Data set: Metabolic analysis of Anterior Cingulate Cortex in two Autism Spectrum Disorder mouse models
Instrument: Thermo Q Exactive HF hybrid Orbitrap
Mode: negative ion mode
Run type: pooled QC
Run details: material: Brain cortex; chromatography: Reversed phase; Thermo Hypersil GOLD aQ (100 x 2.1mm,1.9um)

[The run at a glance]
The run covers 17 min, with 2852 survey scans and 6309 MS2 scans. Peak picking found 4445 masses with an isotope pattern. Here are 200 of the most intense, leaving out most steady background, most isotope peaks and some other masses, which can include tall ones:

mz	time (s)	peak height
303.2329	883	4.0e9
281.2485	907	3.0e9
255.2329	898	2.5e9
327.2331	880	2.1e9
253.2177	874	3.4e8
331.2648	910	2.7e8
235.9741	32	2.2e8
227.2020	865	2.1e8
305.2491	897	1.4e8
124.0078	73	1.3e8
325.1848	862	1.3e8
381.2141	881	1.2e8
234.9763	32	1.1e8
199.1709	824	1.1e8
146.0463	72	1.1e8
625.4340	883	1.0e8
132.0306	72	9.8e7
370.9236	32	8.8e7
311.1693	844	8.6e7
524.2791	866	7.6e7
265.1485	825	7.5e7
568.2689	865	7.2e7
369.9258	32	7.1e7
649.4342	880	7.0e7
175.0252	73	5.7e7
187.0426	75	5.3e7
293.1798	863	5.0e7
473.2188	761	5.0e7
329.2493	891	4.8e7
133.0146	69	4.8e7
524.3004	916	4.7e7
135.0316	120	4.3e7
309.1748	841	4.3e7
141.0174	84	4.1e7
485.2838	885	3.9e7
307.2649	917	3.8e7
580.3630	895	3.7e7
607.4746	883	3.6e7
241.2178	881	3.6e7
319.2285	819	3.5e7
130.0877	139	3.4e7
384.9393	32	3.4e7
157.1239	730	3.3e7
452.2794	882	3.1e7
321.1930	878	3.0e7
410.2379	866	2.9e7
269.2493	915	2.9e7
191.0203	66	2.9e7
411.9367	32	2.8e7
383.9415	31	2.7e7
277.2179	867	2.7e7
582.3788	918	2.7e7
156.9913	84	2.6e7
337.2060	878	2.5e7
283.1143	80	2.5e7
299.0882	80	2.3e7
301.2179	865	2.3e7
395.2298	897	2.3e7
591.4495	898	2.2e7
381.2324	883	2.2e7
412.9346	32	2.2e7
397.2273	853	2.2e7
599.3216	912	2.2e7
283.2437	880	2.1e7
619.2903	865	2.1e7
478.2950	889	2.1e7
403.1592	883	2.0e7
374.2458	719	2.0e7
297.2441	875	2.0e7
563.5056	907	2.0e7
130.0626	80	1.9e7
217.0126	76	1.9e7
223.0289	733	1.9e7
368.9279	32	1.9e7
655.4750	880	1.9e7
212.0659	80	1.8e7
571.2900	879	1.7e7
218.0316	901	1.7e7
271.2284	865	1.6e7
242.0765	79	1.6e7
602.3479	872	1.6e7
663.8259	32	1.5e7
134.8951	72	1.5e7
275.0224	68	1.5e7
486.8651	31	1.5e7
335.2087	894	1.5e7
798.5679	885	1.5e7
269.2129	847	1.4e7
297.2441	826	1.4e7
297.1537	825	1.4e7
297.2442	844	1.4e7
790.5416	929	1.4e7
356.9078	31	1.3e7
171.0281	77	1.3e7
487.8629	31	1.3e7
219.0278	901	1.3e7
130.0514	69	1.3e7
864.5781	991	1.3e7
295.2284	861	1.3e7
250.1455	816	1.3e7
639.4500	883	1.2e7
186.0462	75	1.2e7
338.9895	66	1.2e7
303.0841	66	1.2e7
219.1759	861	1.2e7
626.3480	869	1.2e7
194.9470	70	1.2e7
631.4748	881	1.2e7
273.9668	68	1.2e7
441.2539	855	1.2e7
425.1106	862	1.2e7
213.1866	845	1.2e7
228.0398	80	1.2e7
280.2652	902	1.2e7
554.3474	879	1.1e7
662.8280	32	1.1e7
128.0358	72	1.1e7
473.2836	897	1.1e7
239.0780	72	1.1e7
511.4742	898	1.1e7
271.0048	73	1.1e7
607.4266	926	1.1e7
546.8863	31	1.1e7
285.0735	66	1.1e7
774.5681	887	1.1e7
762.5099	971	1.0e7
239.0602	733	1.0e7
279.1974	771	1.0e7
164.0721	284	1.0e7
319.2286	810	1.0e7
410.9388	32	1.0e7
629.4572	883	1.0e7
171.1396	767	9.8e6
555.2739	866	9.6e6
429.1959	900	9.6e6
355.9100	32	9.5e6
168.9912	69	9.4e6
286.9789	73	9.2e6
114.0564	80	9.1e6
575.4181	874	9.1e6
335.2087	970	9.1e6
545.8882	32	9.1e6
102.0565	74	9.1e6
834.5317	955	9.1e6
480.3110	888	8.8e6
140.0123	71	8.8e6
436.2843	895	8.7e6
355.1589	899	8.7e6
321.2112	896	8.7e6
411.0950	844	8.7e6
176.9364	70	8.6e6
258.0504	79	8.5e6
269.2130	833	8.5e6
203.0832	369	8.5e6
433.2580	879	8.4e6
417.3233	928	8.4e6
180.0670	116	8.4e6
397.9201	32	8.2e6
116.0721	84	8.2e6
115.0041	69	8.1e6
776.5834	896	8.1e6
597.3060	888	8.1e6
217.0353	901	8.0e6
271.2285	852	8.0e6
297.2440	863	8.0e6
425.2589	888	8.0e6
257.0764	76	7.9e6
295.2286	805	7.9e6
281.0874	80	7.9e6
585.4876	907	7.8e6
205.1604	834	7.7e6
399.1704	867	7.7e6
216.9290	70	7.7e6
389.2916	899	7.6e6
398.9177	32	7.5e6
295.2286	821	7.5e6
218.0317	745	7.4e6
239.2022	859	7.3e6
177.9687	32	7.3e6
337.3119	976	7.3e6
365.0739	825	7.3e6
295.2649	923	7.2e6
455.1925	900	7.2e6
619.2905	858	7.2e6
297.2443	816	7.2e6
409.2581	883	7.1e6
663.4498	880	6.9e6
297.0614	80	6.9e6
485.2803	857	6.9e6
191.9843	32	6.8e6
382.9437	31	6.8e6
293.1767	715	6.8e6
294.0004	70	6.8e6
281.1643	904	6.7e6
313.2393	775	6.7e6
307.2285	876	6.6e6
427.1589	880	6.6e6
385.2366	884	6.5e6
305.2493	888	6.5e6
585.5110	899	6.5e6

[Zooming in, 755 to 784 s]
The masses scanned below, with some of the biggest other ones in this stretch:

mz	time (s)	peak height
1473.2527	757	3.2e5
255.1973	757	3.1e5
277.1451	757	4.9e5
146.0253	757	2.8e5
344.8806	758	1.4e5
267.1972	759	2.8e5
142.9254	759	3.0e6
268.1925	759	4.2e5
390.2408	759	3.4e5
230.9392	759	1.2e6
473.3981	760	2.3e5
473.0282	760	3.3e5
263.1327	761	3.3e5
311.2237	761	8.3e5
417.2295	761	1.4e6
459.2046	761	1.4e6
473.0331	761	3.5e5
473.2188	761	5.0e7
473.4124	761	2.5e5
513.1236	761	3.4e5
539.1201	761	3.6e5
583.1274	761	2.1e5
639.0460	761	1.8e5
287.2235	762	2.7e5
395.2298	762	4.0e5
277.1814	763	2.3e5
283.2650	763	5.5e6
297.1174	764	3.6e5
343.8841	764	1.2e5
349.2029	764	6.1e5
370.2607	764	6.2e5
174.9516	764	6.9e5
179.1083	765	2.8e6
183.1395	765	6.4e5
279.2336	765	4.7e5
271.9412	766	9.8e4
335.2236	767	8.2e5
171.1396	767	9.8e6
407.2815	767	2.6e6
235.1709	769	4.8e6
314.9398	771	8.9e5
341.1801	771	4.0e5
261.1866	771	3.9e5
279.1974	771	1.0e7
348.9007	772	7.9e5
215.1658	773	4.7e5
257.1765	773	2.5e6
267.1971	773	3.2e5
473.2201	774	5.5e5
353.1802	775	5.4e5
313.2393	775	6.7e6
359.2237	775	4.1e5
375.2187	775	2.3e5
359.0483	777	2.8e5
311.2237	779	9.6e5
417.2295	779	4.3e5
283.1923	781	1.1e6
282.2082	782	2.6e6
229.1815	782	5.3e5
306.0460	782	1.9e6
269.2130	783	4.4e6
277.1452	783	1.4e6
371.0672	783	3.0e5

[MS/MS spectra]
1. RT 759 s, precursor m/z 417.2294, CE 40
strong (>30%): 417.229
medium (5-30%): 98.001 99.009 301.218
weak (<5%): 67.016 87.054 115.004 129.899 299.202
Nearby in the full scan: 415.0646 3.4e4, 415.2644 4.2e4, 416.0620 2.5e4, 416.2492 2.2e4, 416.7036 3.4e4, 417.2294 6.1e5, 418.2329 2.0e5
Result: Tentative composition C24H33O6-.
Candidates for C24H34O6 [M-H]-, with the chance of each:
- C=C1CCC2C(C)(COC(=O)CCC(=O)O)CCCC2(C)C1CCC1=CC(=O)OC1 15%
- Abiesadine l, CC(C)(O)c1ccc2c(c1)C(O)CC1C(C)(COC(=O)CCC(=O)O)CCCC21C 5%
- CC1=CCC2C(C)(C)CC(OC(=O)CCC(=O)O)CC2(C)C1CCC1=CC(=O)OC1 4%
- not listed 76%
Assigned peaks:
- m/z 98.001 C4H2O3-•
- m/z 99.009 C4H3O3-
- m/z 115.004 C4H3O4-
- m/z 299.202 C20H27O2- (loss of C4H6O4)
- m/z 301.218 C20H29O2- (loss of C4H4O4)
- m/z 417.229 C24H33O6- (precursor)

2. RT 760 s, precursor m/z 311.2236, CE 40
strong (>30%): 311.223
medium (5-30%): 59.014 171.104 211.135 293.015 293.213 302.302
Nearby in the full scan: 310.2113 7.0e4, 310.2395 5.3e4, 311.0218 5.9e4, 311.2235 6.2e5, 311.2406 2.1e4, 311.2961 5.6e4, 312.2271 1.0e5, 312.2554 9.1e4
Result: Composition C18H31O4-; not identified further.
Assigned peaks:
- m/z 59.014 C2H3O2-
- m/z 171.104 C9H15O3- (loss of C9H16O)
- m/z 211.135 C12H19O3- (loss of C6H12O)
- m/z 293.213 C18H29O3- (loss of H2O)
- m/z 311.223 C18H31O4- (precursor)

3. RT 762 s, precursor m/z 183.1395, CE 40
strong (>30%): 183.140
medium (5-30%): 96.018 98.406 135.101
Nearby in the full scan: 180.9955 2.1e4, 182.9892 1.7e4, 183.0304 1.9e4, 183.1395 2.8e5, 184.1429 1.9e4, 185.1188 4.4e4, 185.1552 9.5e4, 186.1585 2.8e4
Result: Tentative composition C11H19O2-. A better scan would help confirm this.

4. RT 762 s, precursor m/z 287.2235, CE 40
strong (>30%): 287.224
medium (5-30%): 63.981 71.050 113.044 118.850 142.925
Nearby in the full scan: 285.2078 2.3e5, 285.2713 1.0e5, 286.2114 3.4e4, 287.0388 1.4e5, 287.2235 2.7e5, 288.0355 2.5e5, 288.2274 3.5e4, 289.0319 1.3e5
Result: Tentative composition C16H31O4-. A better scan would help confirm this.

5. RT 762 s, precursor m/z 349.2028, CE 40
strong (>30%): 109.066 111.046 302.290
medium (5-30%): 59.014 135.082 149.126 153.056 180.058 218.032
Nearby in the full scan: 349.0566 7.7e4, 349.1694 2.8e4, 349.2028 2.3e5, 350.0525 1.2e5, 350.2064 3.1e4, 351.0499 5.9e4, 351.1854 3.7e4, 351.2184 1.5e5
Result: Likely formula C20H30O5 ([M-H]-, ion C20H29O5-).
Assigned peaks:
- m/z 59.014 C2H3O2-
- m/z 109.066 C7H9O-
- m/z 111.046 C6H7O2-
- m/z 135.082 C9H11O-
- m/z 153.056 C8H9O3- (loss of C12H20O2)
- m/z 180.058 C13H8O-•

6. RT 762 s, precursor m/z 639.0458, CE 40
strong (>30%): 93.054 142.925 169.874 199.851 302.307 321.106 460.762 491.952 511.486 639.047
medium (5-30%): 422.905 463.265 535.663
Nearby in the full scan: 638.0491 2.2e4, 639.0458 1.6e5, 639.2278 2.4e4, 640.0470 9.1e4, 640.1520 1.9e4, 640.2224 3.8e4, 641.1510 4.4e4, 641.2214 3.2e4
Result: Reads as inorganic or metal-containing ion. A better scan would help confirm this.

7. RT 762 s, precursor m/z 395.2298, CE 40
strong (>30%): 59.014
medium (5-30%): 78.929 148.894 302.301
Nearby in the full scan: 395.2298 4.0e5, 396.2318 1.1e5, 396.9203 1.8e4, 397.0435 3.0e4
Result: Tentative composition C18H35O9-. A better scan would help confirm this.
Assigned peaks:
- m/z 59.014 C2H3O2-

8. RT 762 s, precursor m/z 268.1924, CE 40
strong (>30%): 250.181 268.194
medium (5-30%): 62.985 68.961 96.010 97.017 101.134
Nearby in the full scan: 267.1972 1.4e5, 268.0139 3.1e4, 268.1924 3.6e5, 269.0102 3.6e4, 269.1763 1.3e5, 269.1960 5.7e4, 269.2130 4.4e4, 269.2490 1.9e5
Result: Composition C15H26NO3-; not identified further.
Assigned peaks:
- m/z 96.010 C4H2NO2- (loss of C11H24O)
- m/z 97.017 C4H3NO2-•
- m/z 101.134 C7H17- (loss of C8H9NO3)
- m/z 250.181 C15H24NO2- (loss of H2O)
- m/z 268.194 C15H26NO3- (precursor)

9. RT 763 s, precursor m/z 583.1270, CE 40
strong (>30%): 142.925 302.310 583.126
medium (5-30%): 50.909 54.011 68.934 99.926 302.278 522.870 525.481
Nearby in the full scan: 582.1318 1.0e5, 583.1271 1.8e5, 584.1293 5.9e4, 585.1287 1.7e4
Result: Reads as inorganic or metal-containing ion. A better scan would help confirm this.

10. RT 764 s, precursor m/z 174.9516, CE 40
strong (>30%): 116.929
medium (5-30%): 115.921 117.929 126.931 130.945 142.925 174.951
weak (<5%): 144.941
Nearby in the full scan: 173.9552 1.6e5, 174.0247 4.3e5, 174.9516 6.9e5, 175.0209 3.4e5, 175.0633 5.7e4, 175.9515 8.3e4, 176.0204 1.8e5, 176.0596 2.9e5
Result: Reads as inorganic or metal-containing ion.

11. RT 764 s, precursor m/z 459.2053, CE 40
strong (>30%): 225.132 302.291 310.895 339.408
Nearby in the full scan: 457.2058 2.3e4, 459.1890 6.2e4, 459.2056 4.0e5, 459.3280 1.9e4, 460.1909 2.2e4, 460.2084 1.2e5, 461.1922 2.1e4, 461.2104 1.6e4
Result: Tentative composition C25H31O8-. A better scan would help confirm this. Some main peaks are unassigned, so the spectrum may be mixed.

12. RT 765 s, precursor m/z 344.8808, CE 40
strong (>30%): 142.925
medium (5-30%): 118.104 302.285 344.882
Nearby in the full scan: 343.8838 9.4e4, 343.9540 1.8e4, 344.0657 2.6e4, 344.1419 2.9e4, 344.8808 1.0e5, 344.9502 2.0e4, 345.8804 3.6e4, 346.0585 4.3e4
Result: Reads as inorganic or metal-containing ion. A better scan would help confirm this.

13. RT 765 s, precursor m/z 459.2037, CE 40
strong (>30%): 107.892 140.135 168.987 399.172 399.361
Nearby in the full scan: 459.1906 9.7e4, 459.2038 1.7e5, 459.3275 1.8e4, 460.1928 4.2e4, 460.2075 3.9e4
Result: Tentative composition C25H31O8-. A better scan would help confirm this. Some main peaks are unassigned, so the spectrum may be mixed.

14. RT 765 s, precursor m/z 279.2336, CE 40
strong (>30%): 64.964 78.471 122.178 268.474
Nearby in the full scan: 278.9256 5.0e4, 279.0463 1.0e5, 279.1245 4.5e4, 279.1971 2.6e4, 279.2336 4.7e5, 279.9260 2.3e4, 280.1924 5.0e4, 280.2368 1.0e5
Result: Composition C18H31O2-; not identified further. A better scan would help confirm this. Some main peaks are unassigned, so the spectrum may be mixed.

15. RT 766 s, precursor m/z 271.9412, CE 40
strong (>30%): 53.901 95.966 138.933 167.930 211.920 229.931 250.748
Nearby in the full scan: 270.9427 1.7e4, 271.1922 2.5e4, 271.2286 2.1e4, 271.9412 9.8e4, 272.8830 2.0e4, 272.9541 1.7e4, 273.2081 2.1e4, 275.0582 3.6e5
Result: Reads as inorganic or metal-containing ion.

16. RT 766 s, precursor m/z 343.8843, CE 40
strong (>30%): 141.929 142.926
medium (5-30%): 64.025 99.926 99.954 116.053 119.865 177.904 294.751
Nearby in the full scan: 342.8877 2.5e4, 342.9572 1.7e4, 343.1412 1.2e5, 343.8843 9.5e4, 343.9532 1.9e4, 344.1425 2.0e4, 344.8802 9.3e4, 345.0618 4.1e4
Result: Reads as inorganic or metal-containing ion. The spectrum may be mixed.

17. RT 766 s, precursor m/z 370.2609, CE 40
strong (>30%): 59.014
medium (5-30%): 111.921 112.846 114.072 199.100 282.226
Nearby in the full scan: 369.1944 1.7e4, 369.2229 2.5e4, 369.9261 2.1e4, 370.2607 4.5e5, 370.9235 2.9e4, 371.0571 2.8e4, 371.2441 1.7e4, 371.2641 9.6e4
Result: Tentative composition C20H36NO5-.
Assigned peaks:
- m/z 59.014 C2H3O2-
- m/z 199.100 C13H13NO-•

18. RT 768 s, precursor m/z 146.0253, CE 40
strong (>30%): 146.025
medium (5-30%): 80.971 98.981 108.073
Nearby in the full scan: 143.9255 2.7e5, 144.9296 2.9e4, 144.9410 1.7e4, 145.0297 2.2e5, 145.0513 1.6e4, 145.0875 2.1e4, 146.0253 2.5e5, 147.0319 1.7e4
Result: Tentative composition C8H4NO2-.

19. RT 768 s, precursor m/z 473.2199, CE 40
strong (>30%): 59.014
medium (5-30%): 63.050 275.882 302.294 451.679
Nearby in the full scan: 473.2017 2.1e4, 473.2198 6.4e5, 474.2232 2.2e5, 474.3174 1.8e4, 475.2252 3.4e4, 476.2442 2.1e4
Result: Tentative composition C26H33O8-. A better scan would help confirm this.
Assigned peaks:
- m/z 59.014 C2H3O2-

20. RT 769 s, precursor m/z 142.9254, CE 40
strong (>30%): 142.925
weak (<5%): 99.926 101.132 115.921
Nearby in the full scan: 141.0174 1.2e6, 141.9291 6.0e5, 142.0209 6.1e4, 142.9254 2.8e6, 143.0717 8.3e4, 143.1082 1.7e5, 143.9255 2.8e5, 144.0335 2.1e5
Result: Likely formula C3HBrN2 ([M-H]-, ion C3BrN2-).

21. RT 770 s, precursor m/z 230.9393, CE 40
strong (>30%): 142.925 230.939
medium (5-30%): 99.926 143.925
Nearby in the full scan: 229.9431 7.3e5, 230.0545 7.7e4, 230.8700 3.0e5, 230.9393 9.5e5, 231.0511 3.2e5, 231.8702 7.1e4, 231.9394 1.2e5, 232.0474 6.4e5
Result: Reads as inorganic or metal-containing ion.

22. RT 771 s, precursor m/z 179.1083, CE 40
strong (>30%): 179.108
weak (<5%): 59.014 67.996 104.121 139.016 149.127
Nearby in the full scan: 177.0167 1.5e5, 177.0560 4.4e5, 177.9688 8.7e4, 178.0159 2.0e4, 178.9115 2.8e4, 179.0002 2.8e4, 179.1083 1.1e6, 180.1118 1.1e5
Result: Composition C11H15O2-; not identified further.

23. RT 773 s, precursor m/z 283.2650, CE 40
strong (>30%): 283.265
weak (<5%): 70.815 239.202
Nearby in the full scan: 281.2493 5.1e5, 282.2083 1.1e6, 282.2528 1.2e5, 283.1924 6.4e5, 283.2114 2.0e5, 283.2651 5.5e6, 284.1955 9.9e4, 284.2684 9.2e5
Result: Likely formula C18H36O2 ([M-H]-, ion C18H35O2-). A better scan would help confirm this.
Candidates for C18H36O2 [M-H]-, with the chance of each:
- stearic acid, CCCCCCCCCCCCCCCCCC(=O)O 12%
- 7-methyl-2-(3-methylhexyl)decanoic acid, CCCC(C)CCCCC(CCC(C)CCC)C(=O)O 3%
- not listed 85%
Assigned peaks:
- m/z 239.202 C15H27O2- (loss of C3H8)
- m/z 283.265 C18H35O2- (precursor)

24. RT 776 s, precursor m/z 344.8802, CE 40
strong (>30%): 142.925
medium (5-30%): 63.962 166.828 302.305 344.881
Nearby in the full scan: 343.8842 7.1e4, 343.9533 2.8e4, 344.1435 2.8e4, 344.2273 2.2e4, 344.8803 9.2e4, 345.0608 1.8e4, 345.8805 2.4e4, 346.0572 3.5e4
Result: Reads as inorganic or metal-containing ion. The spectrum may be mixed.

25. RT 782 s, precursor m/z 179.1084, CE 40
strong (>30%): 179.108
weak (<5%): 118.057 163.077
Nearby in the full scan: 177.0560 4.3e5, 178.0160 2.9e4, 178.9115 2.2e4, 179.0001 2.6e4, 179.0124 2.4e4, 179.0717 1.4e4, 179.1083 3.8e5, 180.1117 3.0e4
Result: Composition C11H15O2-; not identified further. A better scan would help confirm this.
Assigned peaks:
- m/z 163.077 C10H11O2- (loss of CH4)
- m/z 179.108 C11H15O2- (precursor)

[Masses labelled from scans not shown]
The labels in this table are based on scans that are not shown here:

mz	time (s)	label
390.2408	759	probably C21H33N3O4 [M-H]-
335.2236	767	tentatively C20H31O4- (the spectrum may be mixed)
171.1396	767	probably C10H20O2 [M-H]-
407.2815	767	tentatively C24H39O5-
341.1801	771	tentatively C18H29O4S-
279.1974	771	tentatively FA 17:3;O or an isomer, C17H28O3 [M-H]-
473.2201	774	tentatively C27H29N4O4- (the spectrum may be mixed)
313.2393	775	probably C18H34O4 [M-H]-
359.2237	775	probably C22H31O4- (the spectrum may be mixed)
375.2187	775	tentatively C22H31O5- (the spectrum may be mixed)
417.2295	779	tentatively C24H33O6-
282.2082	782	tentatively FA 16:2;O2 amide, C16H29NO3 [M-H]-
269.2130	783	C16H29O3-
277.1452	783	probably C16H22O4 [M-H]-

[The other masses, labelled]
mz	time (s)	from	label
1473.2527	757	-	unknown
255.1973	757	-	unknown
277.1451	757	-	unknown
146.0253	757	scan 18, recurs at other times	tentatively C8H4NO2- (perhaps background, or a peak's tail)
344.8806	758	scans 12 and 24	probably an inorganic or metal-containing ion
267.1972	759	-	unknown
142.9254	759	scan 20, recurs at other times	probably C3HBrN2 [M-H]- (perhaps background, or a peak's tail)
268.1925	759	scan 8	C15H26NO3-
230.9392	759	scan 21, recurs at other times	probably an inorganic or metal-containing ion (perhaps background, or a peak's tail)
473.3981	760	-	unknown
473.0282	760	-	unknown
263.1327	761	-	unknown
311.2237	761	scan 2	C18H31O4-
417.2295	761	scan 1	tentatively C24H33O6-
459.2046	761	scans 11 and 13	tentatively C25H31O8- (the spectrum may be mixed)
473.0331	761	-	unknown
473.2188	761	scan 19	tentatively C26H33O8-
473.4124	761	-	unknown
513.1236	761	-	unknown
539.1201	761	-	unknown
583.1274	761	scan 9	probably an inorganic or metal-containing ion
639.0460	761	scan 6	probably an inorganic or metal-containing ion
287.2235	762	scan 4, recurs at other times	tentatively C16H31O4- (perhaps background, or a peak's tail)
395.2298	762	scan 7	tentatively C18H35O9-
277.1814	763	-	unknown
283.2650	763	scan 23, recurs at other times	probably C18H36O2 [M-H]- (perhaps background, or a peak's tail)
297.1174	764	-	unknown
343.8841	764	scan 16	probably an inorganic or metal-containing ion
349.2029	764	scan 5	probably C20H30O5 [M-H]-
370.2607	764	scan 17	tentatively C20H36NO5-
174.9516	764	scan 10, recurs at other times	probably an inorganic or metal-containing ion (perhaps background, or a peak's tail)
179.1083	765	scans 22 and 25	probably C11H15O2-
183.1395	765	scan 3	tentatively C11H19O2-
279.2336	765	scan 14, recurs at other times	probably C18H31O2- (the spectrum may be mixed) (perhaps background, or a peak's tail)
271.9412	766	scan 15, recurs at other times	probably an inorganic or metal-containing ion (perhaps background, or a peak's tail)
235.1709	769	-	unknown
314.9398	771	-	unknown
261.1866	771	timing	probably [M-H-H2O]- of the molecule that gives 279.1974 (tentatively FA 17:3;O or an isomer)
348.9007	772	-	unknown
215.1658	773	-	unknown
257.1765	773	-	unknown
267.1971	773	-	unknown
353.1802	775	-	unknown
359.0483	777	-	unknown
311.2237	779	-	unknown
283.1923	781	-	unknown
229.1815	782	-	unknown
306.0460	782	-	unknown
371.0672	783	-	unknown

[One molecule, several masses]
- At 771 s, 2 masses probably come from one molecule, tentatively FA 17:3;O or an isomer (C17H28O3): 279.1974 [M-H]- and 261.1866 [M-H-H2O]-.